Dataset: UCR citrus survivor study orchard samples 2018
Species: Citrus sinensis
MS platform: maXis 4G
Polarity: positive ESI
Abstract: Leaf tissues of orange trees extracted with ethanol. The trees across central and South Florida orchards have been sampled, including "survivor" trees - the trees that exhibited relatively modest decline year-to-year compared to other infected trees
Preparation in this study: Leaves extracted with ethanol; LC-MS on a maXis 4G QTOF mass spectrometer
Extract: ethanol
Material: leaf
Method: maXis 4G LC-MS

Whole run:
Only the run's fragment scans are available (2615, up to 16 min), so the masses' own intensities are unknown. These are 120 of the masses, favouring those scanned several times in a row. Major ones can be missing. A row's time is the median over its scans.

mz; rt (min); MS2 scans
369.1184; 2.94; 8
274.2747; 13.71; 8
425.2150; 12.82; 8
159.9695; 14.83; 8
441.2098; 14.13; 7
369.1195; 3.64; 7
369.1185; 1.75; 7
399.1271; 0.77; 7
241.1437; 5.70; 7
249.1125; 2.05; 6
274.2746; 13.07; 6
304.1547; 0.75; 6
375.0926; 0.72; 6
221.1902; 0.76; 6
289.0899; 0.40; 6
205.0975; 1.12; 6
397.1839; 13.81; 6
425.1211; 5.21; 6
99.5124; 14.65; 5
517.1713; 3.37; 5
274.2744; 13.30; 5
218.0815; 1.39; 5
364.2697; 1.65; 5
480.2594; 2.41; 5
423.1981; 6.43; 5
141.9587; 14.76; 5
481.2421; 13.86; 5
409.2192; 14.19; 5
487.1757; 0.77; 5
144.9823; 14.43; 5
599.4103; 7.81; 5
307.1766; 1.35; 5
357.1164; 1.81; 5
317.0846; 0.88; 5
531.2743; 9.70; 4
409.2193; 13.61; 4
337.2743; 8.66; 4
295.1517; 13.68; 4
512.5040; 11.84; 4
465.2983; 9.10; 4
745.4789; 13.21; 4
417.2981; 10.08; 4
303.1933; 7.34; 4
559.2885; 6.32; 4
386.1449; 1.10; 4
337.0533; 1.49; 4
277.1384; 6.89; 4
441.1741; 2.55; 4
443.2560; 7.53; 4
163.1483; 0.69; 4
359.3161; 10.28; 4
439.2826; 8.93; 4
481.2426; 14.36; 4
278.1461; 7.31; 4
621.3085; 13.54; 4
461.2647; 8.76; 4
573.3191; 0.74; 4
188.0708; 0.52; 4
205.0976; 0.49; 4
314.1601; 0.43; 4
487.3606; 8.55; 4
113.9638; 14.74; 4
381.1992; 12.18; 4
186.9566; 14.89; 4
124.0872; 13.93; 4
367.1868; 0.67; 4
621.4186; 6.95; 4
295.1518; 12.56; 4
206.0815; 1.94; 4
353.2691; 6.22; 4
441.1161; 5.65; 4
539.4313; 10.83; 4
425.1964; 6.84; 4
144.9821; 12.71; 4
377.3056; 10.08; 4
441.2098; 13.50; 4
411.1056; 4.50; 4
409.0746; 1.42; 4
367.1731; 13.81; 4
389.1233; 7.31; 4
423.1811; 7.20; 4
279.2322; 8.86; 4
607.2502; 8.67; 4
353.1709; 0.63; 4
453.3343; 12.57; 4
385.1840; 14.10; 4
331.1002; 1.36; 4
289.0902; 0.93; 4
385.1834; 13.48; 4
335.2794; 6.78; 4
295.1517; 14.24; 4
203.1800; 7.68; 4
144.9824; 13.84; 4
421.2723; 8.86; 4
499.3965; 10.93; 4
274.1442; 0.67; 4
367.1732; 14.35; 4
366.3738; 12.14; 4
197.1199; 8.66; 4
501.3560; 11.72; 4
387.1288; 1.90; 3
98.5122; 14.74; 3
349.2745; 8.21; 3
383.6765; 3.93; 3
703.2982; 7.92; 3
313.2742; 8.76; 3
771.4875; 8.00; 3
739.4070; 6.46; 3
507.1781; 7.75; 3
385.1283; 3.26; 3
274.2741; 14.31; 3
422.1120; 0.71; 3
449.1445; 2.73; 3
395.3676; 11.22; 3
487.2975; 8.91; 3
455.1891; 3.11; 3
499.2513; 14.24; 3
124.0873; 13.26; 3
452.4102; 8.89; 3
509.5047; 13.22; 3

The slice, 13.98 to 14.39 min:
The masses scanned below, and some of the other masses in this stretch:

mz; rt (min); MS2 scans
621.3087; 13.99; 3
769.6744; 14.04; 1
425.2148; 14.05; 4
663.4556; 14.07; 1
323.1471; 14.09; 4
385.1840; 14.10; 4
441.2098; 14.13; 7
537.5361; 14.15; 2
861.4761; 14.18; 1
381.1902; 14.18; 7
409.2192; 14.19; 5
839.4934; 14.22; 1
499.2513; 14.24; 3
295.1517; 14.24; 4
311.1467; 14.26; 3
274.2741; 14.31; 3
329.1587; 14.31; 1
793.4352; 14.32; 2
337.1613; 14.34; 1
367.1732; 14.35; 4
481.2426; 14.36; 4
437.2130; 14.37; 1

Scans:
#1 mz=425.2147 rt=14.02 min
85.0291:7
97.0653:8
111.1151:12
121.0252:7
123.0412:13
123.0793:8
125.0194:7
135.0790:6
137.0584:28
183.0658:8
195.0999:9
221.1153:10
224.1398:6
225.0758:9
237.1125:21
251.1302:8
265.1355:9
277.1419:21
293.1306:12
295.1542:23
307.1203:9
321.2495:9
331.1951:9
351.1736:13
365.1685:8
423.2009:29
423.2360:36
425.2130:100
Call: Ion formula probably C20H34NaO8+. This spectrum alone may not be enough to confirm it.

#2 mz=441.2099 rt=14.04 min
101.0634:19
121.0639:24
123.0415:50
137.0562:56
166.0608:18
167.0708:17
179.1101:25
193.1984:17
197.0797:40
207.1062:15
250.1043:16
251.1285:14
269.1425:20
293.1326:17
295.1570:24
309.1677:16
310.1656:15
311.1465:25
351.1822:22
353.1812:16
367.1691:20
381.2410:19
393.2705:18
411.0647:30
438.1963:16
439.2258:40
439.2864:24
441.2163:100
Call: Losses from the precursor: C5H8O4 to 309.1677. Fragments with one fitting formula: 167.0708 C9H11O3+.

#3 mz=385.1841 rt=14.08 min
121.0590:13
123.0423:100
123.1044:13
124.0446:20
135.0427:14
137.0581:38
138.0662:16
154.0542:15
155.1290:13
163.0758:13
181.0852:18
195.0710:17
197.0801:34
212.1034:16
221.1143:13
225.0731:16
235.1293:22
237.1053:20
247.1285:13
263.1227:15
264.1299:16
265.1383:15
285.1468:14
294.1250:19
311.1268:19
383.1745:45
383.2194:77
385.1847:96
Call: Fragments with one fitting formula: 155.1290 C7H15N4+, 138.0662 C6H8N3O+.

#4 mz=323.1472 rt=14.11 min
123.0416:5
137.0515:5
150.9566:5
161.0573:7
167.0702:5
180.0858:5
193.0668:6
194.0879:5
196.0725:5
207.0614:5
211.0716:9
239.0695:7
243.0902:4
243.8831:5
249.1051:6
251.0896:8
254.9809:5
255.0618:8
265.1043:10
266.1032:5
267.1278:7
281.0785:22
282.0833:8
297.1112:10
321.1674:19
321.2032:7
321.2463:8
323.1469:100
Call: Ion formula probably C15H24NaO6+. This scan alone may not settle the call.

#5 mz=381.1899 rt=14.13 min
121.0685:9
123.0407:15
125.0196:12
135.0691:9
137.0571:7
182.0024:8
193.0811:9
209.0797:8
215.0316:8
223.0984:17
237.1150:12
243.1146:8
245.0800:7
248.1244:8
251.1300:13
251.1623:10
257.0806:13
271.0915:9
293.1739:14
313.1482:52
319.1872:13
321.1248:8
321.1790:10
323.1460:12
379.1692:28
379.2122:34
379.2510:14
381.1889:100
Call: Ion formula probably C20H29O7+. This scan alone may not settle the call. Much of the strong signal is not assigned to this ion.

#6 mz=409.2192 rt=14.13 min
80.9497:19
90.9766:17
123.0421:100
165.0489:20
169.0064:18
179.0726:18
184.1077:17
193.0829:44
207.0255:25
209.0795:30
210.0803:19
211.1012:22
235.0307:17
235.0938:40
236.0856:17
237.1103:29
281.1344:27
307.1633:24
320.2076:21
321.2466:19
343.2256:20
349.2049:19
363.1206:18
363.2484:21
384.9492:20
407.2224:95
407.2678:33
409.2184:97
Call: Ion formula probably C20H34NaO7+. This spectrum alone may not be enough to confirm it.

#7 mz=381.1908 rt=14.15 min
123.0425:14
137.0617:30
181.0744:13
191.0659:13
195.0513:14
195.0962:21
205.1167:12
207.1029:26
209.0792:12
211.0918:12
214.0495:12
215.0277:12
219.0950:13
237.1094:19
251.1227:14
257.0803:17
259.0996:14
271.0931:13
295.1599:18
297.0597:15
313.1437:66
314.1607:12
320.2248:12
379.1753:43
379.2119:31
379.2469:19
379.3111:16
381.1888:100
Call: Ion formula probably C20H29O7+. This scan alone may not settle the call. Much of the strong signal is not assigned to this ion.

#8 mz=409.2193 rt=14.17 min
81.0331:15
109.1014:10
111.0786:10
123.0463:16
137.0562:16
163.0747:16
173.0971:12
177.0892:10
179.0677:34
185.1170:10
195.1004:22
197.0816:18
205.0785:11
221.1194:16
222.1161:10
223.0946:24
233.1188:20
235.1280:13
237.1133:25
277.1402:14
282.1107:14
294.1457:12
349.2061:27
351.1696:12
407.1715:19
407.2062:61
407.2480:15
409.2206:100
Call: Ion formula probably C20H34NaO7+. This spectrum alone may not be enough to confirm it.

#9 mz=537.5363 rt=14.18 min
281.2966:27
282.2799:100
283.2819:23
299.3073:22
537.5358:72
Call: Ion formula probably C34H69N2O2+. This scan alone may not settle the call. (p = 0.82).
Structure candidates for C34H68N2O2 [M+H]+, most likely first: 0.15 N-[2-(hexadecanoylamino)ethyl]hexadecanamide, CCCCCCCCCCCCCCCC(=O)NCCNC(=O)CCCCCCCCCCCCCCC; 0.03 2-hexyl-N-[2-(2-hexyldecanoylamino)ethyl]decanamide, CCCCCCCCC(CCCCCC)C(=O)NCCNC(=O)C(CCCCCC)CCCCCCCC; 0.82 none of these
Peaks: 282.2799 = C18H36NO+; 537.5358 = C34H69N2O2+ (precursor)

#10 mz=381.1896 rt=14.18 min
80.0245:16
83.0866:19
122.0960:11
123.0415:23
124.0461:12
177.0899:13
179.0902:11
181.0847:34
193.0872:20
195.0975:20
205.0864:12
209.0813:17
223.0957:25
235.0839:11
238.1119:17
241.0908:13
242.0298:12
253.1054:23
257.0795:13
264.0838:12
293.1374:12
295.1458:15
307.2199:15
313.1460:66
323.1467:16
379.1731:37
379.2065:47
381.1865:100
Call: Fragments with one fitting formula: 122.0960 C8H12N+, 80.0245 C3H2N3+.

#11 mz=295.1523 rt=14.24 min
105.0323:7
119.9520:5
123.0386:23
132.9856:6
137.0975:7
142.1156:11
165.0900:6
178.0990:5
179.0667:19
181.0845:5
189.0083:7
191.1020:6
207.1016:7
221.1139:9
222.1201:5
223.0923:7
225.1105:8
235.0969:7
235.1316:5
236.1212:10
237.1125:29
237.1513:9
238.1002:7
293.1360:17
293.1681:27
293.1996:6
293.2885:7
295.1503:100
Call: Losses from the precursor: C2H4O2 to 235.1316.

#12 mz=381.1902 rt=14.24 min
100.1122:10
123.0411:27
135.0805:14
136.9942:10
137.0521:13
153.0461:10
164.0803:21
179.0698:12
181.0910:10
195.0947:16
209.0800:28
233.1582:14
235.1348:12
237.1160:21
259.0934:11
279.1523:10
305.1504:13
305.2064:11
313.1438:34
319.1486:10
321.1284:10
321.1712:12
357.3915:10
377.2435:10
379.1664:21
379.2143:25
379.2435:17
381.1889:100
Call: Ion formula probably C20H29O7+. This scan alone may not settle the call.

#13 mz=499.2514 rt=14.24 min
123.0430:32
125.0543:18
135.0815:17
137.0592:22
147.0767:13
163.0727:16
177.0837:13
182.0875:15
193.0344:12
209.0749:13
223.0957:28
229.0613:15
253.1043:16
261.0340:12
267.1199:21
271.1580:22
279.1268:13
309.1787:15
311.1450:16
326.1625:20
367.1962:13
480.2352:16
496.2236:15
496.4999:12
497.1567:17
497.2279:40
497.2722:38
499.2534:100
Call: Fragments with one fitting formula: 147.0767 C5H11N2O3+.

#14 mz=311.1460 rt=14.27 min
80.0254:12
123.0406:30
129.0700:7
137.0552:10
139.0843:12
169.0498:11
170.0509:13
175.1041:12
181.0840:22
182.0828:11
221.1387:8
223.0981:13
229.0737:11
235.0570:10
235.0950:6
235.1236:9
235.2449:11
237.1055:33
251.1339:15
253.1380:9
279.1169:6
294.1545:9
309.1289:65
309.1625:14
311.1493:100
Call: Fragments with one fitting formula: 129.0700 C10H9+.

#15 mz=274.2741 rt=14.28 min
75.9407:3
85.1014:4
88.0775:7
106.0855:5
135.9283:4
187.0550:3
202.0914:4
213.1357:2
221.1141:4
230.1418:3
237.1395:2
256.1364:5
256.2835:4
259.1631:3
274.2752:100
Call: Ion formula probably C16H36NO2+.

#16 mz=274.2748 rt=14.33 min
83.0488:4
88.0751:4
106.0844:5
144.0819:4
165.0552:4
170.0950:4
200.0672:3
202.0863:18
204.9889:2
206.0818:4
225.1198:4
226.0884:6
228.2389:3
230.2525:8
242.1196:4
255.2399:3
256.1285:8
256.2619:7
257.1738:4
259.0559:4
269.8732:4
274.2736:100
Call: Ion formula probably C16H36NO2+.

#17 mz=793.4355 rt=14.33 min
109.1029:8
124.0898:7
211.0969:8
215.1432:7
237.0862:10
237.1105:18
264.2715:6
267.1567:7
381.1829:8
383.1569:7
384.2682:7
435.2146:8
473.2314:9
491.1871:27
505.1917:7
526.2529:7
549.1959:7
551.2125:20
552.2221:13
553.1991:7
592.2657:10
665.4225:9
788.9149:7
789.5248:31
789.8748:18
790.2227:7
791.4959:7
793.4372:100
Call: Ion formula probably C40H66NaO14+.

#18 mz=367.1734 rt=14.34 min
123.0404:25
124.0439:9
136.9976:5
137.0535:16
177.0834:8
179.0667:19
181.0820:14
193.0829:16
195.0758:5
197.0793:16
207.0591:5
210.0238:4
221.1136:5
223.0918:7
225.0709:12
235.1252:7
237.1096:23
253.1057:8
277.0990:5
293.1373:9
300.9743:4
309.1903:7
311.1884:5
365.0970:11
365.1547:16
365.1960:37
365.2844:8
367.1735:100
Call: Ion formula probably C17H28NaO7+. This spectrum alone may not be enough to confirm it.

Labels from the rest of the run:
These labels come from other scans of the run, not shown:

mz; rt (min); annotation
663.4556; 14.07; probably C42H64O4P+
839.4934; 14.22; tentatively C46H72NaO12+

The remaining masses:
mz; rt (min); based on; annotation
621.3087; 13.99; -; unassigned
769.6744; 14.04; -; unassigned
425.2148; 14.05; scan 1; tentatively C20H34NaO8+
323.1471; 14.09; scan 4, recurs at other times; tentatively C15H24NaO6+ (perhaps background, or a peak's tail)
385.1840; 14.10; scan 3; unassigned
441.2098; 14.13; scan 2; unassigned
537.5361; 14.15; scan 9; tentatively C34H69N2O2+
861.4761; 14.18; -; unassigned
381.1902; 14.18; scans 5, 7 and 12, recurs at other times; tentatively C20H29O7+ (the spectrum may be mixed) (perhaps background, or a peak's tail)
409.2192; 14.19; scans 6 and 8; tentatively C20H34NaO7+
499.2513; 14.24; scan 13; unassigned
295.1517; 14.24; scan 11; unassigned
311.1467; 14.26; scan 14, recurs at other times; unassigned (perhaps background, or a peak's tail)
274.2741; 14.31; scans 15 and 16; tentatively C16H36NO2+
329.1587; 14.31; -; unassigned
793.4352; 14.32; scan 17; tentatively C40H66NaO14+
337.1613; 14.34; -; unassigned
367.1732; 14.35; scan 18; tentatively C17H28NaO7+
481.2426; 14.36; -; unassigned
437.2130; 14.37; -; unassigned